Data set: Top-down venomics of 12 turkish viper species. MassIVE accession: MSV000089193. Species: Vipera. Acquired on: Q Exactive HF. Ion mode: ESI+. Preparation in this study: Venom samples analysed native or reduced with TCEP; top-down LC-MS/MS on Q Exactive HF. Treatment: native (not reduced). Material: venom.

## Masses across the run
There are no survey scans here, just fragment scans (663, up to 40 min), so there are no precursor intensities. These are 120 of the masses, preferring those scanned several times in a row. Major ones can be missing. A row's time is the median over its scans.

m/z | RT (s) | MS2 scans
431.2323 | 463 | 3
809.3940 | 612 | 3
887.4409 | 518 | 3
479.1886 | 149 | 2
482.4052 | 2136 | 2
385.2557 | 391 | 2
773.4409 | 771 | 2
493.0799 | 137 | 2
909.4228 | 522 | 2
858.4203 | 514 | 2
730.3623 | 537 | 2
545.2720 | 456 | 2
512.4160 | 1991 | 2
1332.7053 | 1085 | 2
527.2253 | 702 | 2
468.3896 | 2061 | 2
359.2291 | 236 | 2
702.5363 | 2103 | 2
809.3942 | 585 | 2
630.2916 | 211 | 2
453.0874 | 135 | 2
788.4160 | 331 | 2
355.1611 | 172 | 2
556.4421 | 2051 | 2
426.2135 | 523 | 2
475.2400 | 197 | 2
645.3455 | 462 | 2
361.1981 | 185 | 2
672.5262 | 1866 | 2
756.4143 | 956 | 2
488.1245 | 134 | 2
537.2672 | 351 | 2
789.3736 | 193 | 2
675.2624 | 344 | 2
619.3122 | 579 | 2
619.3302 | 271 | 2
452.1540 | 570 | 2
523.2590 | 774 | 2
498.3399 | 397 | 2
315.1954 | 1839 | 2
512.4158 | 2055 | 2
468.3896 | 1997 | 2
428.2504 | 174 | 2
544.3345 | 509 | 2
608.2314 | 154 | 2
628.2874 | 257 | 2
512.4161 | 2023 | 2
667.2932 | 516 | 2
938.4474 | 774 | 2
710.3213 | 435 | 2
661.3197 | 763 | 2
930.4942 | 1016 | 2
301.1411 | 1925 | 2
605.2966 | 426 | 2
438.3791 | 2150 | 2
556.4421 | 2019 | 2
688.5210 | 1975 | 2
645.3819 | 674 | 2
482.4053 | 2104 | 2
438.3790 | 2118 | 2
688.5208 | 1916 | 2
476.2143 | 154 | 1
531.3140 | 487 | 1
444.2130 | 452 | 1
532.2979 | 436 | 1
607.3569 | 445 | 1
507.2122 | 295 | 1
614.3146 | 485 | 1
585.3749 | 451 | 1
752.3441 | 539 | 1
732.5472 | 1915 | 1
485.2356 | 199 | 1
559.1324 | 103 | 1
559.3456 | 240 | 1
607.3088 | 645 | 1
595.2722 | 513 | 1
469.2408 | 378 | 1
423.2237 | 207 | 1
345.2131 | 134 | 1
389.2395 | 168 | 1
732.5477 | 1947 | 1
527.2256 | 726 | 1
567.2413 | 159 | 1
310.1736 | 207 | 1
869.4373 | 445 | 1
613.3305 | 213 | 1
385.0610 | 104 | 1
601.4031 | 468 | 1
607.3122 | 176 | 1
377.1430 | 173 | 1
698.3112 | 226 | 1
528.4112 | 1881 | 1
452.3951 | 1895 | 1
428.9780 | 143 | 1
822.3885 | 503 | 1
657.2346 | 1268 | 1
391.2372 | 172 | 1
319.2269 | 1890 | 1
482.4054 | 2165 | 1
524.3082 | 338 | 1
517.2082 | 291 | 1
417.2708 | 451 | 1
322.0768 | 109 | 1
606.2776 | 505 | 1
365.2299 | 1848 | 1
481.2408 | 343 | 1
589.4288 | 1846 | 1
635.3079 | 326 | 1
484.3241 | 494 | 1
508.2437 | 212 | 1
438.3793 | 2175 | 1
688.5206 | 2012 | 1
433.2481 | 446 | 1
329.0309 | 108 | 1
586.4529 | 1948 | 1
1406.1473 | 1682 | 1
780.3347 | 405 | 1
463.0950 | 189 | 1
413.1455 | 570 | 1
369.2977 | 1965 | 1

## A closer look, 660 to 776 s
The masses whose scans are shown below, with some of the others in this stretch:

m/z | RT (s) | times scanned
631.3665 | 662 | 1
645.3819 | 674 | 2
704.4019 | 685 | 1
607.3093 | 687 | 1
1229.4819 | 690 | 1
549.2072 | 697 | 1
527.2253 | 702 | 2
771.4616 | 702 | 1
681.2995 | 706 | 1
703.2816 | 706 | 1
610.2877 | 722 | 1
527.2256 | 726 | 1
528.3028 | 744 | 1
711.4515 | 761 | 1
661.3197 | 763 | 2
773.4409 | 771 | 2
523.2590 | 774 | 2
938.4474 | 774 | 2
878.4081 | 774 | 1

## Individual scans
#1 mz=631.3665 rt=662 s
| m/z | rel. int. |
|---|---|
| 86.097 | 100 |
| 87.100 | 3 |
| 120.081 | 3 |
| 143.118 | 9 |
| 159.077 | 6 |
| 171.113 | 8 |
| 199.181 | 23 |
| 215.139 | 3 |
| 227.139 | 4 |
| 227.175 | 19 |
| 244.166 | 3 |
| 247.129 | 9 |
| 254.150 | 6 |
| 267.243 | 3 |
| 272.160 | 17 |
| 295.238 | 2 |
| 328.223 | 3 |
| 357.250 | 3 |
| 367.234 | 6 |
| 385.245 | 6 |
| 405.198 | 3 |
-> Tentative formulas, best first: C28H51N6O10+ 0.14. Low-mass fragments fit 159.077 C6H11N2O3+, 143.118 C7H15N2O+, 86.097 C5H12N+.

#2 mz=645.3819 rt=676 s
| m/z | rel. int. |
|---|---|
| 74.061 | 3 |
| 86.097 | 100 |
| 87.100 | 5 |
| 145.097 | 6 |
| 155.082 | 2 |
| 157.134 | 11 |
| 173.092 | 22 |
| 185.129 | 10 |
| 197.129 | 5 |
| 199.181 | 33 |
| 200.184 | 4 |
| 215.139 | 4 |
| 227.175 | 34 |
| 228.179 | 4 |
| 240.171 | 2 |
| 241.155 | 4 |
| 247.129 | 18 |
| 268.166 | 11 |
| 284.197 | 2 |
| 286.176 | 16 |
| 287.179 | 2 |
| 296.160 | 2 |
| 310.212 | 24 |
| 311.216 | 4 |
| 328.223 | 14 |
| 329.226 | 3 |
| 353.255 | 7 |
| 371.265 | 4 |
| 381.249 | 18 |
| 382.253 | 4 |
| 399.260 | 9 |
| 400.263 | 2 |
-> Ion C29H53N6O10+, likely [M+H]+ of C29H52N6O10; structure open.
Peak assignments:
m/z 247.129 C10H19N2O5+
m/z 241.155 C12H21N2O3+
m/z 227.175 C12H23N2O2+
m/z 199.181 C11H23N2O+
m/z 197.129 C10H17N2O2+
m/z 185.129 C9H17N2O2+
m/z 173.092 C7H13N2O3+
m/z 157.134 C8H17N2O+
m/z 145.097 C6H13N2O2+
m/z 86.097 C5H12N+

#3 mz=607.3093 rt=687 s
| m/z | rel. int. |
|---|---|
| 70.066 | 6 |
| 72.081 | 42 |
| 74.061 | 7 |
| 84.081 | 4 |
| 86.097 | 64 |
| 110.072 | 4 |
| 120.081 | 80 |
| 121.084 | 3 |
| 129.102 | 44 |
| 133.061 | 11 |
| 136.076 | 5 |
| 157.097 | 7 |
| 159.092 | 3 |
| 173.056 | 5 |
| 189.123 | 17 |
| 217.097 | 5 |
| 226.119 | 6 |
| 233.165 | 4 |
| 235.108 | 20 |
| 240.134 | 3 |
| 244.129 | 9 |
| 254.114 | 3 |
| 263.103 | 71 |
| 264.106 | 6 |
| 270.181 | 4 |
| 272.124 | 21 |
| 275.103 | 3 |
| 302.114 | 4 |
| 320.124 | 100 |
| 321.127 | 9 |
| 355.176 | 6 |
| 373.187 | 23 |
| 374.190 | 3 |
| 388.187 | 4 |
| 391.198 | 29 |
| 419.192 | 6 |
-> Best ion formula, uncertain: C28H43N6O9+.
Peak assignments:
m/z 419.192 C20H27N4O6+
m/z 263.103 C13H15N2O4+
m/z 244.129 C10H18N3O4+
m/z 235.108 C12H15N2O3+
m/z 233.165 C14H21N2O+
m/z 226.119 C10H16N3O3+
m/z 217.097 C12H13N2O2+
m/z 189.123 C8H17N2O3+
m/z 173.056 C6H9N2O4+
m/z 157.097 C7H13N2O2+
m/z 136.076 C8H10NO+
m/z 133.061 C4H9N2O3+
m/z 129.102 C6H13N2O+
m/z 120.081 C8H10N+
m/z 110.072 C5H8N3+
m/z 86.097 C5H12N+
m/z 74.061 C3H8NO+
m/z 72.081 C4H10N+
m/z 70.066 C4H8N+

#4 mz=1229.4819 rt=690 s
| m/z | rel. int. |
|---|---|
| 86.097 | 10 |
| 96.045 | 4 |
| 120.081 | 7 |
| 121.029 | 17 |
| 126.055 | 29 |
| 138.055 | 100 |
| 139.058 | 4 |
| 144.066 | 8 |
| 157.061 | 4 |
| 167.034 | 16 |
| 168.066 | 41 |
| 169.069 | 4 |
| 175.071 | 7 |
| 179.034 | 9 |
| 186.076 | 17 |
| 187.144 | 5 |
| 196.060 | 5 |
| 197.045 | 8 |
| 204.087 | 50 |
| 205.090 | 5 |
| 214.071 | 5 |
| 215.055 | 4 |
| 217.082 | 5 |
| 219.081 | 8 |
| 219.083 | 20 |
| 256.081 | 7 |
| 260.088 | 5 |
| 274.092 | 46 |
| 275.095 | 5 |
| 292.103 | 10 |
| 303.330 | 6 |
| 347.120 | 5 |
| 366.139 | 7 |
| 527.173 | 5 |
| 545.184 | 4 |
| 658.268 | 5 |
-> Low-mass fragments fit 144.066 C6H10NO3+, 138.055 C7H8NO2+, 126.055 C6H8NO2+, 120.081 C8H10N+, 86.097 C5H12N+.

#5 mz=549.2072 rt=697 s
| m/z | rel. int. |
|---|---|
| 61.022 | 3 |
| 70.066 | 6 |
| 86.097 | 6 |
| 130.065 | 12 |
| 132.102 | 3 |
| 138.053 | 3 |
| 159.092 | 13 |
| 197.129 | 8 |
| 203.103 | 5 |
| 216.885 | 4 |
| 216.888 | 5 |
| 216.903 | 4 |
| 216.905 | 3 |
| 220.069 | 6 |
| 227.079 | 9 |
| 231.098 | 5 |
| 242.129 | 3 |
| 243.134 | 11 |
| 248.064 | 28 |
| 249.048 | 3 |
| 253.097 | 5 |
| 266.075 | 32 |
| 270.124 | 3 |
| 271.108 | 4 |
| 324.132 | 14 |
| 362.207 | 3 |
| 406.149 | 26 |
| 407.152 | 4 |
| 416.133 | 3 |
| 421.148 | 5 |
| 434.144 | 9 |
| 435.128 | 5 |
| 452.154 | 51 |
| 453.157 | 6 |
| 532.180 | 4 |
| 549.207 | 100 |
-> Ion C25H30N6NaO7+, likely [M+Na]+ of C25H30N6O7; structure open.
Ranked candidates for C25H30N6O7 [M+Na]+:
NC(=O)CC(NC(=O)C1CCC(=O)N1)C(=O)NC(Cc1c[nH]c2ccccc12)C(=O)N1CCCC1C(=O)O (in silico) (0.16)
other (0.84)
Peak assignments:
m/z 549.207 C25H30N6NaO7+ (precursor)
m/z 532.180 C25H27N5NaO7+
m/z 452.154 C20H23N5NaO6+
m/z 435.128 C20H20N4NaO6+
m/z 434.144 C20H21N5NaO5+
m/z 416.133 C20H19N5NaO4+
m/z 406.149 C19H21N5NaO4+
m/z 271.108 C15H15N2O3+
m/z 253.097 C15H13N2O2+
m/z 197.129 C10H17N2O2+
m/z 159.092 C10H11N2+
m/z 138.053 C5H9NNaO2+
m/z 132.102 C6H14NO2+
m/z 130.065 C9H8N+
m/z 86.097 C5H12N+
m/z 70.066 C4H8N+

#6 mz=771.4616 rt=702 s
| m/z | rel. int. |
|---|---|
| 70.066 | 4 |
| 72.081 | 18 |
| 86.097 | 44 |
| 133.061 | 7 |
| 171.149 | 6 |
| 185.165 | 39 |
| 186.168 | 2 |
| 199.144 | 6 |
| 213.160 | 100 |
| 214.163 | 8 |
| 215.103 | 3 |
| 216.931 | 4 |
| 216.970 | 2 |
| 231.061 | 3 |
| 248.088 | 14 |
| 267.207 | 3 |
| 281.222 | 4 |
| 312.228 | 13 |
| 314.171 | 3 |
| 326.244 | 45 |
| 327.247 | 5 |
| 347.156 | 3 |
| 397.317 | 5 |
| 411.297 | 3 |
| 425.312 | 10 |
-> Low-mass fragments fit 86.097 C5H12N+, 72.081 C4H10N+.

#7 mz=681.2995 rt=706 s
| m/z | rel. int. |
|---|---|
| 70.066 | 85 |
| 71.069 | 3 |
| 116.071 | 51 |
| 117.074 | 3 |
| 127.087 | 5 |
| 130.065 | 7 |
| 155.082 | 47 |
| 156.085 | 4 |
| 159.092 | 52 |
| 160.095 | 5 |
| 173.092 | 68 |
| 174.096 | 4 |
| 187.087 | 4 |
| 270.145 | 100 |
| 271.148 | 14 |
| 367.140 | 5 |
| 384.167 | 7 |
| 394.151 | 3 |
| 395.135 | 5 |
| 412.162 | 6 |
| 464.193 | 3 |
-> Ion C32H41N8O9+, likely [M+H]+ of C32H40N8O9; structure open. Class: Polypeptides.
Ranked candidates for C32H40N8O9 [M+H]+:
NC(=O)CC(NC(=O)C1CCC(=O)N1)C(=O)NC(Cc1c[nH]c2ccccc12)C(=O)N1CCCC1C(=O)NCC(=O)N1CCCC1C(=O)O (in silico) (0.21)
other (0.79)
Peak assignments:
m/z 270.145 C12H20N3O4+
m/z 173.092 C7H13N2O3+
m/z 159.092 C10H11N2+
m/z 155.082 C7H11N2O2+
m/z 130.065 C9H8N+
m/z 127.087 C6H11N2O+
m/z 116.071 C5H10NO2+
m/z 70.066 C4H8N+

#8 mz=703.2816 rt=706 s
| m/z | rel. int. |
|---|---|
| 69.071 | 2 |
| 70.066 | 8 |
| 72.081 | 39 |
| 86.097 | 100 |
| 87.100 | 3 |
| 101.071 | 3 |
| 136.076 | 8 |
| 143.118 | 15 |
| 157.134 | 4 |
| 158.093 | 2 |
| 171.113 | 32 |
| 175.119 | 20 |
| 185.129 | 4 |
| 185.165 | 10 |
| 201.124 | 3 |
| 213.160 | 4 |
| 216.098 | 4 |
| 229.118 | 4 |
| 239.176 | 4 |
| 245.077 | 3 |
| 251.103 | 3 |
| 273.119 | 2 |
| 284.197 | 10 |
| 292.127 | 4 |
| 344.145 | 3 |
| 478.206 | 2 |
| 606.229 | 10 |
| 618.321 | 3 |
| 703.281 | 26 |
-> Comes out with scan 7, and the two masses fit one molecule, C32H40N8O9, as [M+H]+ there and [M+Na]+ here. That would make the ion C32H40N8NaO9+.
Peak assignments:
m/z 703.281 C32H40N8NaO9+ (precursor)
m/z 606.229 C27H33N7NaO8+
m/z 239.176 C13H23N2O2+
m/z 185.165 C10H21N2O+
m/z 175.119 C6H15N4O2+
m/z 171.113 C8H15N2O2+
m/z 157.134 C8H17N2O+
m/z 143.118 C7H15N2O+
m/z 136.076 C8H10NO+
m/z 86.097 C5H12N+
m/z 72.081 C4H10N+
m/z 70.066 C4H8N+

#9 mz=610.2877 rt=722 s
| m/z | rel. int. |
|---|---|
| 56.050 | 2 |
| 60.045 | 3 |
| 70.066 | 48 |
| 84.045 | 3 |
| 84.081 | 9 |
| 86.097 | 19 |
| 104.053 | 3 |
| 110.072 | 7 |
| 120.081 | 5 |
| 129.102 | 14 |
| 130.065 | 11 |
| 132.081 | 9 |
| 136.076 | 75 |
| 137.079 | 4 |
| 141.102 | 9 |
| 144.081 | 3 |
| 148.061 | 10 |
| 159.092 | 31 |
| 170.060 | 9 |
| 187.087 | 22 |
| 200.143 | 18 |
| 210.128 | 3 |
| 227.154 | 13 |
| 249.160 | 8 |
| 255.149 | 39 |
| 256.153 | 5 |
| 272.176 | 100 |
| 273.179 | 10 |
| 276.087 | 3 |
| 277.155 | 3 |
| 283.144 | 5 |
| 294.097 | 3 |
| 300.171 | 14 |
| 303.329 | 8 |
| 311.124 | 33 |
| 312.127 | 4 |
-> Best ion formula, uncertain: C31H40N5O8+. Class: Polypeptides.
Peak assignments:
m/z 300.171 C17H22N3O2+
m/z 283.144 C17H19N2O2+
m/z 272.176 C16H22N3O+
m/z 255.149 C16H19N2O+
m/z 249.160 C14H21N2O2+
m/z 227.154 C15H19N2+
m/z 200.143 C14H18N+
m/z 187.087 C11H11N2O+
m/z 170.060 C11H8NO+
m/z 159.092 C10H11N2+
m/z 148.061 C5H10NO4+
m/z 141.102 C7H13N2O+
m/z 136.076 C8H10NO+
m/z 132.081 C9H10N+
m/z 130.065 C9H8N+
m/z 129.102 C6H13N2O+
m/z 120.081 C8H10N+
m/z 110.072 C5H8N3+
m/z 86.097 C5H12N+
m/z 84.081 C5H10N+
m/z 70.066 C4H8N+

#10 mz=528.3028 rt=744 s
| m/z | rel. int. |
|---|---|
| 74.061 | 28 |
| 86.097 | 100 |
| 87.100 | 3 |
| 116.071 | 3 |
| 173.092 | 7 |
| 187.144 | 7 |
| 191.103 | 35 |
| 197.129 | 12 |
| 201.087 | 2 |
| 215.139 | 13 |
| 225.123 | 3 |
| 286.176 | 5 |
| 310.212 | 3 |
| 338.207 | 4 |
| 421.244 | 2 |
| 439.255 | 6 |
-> Ion C24H42N5O8+, likely [M+H]+ of C24H41N5O8; structure open. Class: Polypeptides.
Peak assignments:
m/z 439.255 C21H35N4O6+
m/z 338.207 C17H28N3O4+
m/z 286.176 C13H24N3O4+
m/z 215.139 C10H19N2O3+
m/z 197.129 C10H17N2O2+
m/z 191.103 C7H15N2O4+
m/z 187.144 C9H19N2O2+
m/z 173.092 C7H13N2O3+
m/z 86.097 C5H12N+
m/z 74.061 C3H8NO+

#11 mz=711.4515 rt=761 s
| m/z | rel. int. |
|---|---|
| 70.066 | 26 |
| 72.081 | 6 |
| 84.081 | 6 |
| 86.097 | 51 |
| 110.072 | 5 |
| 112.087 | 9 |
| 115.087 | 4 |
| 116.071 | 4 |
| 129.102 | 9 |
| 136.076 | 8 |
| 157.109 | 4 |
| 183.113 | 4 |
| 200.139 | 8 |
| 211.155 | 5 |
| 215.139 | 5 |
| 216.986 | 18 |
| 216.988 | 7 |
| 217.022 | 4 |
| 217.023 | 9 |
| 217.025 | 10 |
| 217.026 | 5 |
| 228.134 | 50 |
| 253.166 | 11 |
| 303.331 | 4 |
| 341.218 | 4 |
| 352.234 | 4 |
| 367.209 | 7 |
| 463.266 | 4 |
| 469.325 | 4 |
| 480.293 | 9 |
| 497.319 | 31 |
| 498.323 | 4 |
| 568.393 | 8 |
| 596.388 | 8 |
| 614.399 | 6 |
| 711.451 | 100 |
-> Low-mass fragments fit 157.109 C6H13N4O+, 136.076 C8H10NO+, 129.102 C6H13N2O+, 116.071 C5H10NO2+, 115.087 C5H11N2O+, 112.087 C5H10N3+, 110.072 C5H8N3+, 86.097 C5H12N+, 84.081 C5H10N+, 72.081 C4H10N+, 70.066 C4H8N+.

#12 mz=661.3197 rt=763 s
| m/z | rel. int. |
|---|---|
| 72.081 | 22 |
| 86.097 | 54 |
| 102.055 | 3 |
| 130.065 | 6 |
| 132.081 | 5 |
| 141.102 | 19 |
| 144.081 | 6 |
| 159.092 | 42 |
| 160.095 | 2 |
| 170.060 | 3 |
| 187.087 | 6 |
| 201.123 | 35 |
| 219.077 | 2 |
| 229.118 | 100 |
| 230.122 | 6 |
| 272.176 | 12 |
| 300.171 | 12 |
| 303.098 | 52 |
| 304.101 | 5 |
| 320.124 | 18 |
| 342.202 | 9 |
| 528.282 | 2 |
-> Ion formula C31H45N6O10+; adduct and structure open.
Peak assignments:
m/z 272.176 C16H22N3O+
m/z 229.118 C10H17N2O4+
m/z 201.123 C9H17N2O3+
m/z 187.087 C11H11N2O+
m/z 159.092 C10H11N2+
m/z 144.081 C10H10N+
m/z 141.102 C7H13N2O+
m/z 132.081 C9H10N+
m/z 130.065 C9H8N+
m/z 86.097 C5H12N+
m/z 72.081 C4H10N+

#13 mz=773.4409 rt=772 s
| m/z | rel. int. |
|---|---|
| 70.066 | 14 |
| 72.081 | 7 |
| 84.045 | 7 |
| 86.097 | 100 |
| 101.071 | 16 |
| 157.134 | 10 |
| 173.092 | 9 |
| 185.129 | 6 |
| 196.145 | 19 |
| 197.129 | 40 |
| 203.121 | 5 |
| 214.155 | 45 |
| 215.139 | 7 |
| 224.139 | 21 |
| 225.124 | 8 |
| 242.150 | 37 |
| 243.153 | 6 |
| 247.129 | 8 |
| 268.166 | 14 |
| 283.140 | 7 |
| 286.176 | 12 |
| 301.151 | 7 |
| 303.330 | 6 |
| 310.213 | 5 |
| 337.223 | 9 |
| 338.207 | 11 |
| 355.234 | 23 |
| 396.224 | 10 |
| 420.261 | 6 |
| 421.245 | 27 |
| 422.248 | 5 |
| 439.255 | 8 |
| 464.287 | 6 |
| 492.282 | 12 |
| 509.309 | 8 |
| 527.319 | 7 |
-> Low-mass fragments fit 173.092 C7H13N2O3+, 157.134 C8H17N2O+, 101.071 C4H9N2O+, 86.097 C5H12N+, 84.045 C4H6NO+, 72.081 C4H10N+, 70.066 C4H8N+.

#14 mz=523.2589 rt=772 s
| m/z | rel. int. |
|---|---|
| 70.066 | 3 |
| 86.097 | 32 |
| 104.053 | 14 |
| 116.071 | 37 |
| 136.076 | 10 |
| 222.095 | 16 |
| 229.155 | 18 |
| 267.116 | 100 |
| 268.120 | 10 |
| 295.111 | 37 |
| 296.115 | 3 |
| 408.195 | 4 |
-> Ion C25H39N4O6S+, likely [M+H]+ of C25H38N4O6S; structure open.
Peak assignments:
m/z 295.111 C14H19N2O3S+
m/z 267.116 C13H19N2O2S+
m/z 229.155 C11H21N2O3+
m/z 222.095 C12H16NOS+
m/z 136.076 C8H10NO+
m/z 116.071 C5H10NO2+
m/z 104.053 C4H10NS+
m/z 86.097 C5H12N+

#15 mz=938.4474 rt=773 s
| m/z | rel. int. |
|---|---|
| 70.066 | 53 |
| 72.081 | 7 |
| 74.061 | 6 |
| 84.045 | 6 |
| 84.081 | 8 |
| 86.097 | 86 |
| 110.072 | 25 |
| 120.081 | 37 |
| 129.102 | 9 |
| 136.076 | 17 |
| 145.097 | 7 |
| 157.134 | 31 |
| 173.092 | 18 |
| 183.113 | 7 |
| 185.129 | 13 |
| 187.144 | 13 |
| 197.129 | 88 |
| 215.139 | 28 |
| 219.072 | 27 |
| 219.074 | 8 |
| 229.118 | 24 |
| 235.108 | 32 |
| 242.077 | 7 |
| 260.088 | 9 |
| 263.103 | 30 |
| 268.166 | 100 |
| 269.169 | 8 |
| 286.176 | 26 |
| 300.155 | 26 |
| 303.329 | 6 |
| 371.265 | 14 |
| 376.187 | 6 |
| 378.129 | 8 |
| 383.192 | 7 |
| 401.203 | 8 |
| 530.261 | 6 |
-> Low-mass fragments fit 173.092 C7H13N2O3+, 145.097 C6H13N2O2+, 136.076 C8H10NO+, 129.102 C6H13N2O+, 120.081 C8H10N+, 110.072 C5H8N3+, 86.097 C5H12N+, 84.081 C5H10N+, 84.045 C4H6NO+, 74.061 C3H8NO+, 72.081 C4H10N+, 70.066 C4H8N+.

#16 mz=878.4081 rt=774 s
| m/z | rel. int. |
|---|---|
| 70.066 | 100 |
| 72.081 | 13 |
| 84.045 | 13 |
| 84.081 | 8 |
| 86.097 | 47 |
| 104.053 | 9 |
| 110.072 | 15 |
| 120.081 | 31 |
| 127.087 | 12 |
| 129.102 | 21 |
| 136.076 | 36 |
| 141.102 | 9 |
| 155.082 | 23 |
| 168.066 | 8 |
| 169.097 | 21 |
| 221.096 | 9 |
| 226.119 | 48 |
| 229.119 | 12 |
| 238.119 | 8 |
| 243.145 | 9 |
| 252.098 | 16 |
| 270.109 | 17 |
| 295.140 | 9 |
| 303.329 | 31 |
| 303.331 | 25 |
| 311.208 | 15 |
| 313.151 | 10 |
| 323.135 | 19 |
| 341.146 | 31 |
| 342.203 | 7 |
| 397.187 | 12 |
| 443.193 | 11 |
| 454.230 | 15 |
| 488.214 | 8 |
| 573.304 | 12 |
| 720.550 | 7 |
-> Low-mass fragments fit 141.102 C7H13N2O+, 136.076 C8H10NO+, 129.102 C6H13N2O+, 127.087 C6H11N2O+, 120.081 C8H10N+, 110.072 C5H8N3+, 86.097 C5H12N+, 84.081 C5H10N+, 84.045 C4H6NO+, 72.081 C4H10N+, 70.066 C4H8N+.

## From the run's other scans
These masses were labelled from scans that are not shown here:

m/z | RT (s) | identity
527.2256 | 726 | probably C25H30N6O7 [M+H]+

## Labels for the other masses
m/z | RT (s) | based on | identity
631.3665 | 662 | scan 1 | not assigned
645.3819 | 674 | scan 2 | probably C29H52N6O10 [M+H]+
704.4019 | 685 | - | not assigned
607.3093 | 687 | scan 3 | tentatively C28H43N6O9+
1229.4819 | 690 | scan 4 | not assigned
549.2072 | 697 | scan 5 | probably C25H30N6O7 [M+Na]+
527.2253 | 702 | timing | probably [M+H]+ of the molecule that gives 549.2072 (C25H30N6O7)
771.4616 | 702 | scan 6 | not assigned
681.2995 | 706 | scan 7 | probably C32H40N8O9 [M+H]+
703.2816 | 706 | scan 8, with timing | probably [M+Na]+ of the molecule that gives 681.2995 (C32H40N8O9)
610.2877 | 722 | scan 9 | tentatively C31H40N5O8+
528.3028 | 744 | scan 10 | probably C24H41N5O8 [M+H]+
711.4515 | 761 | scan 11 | not assigned
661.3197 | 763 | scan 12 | C31H45N6O10+
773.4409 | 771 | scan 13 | not assigned
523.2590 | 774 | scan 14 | probably C25H38N4O6S [M+H]+
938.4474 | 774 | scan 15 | not assigned
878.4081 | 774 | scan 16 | not assigned

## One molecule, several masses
- At 697 s, 2 masses probably come from one molecule, C25H30N6O7: 549.2072 [M+Na]+ and 527.2253 [M+H]+.
- At 706 s, 2 masses probably come from one molecule, C32H40N8O9: 681.2995 [M+H]+ and 703.2816 [M+Na]+.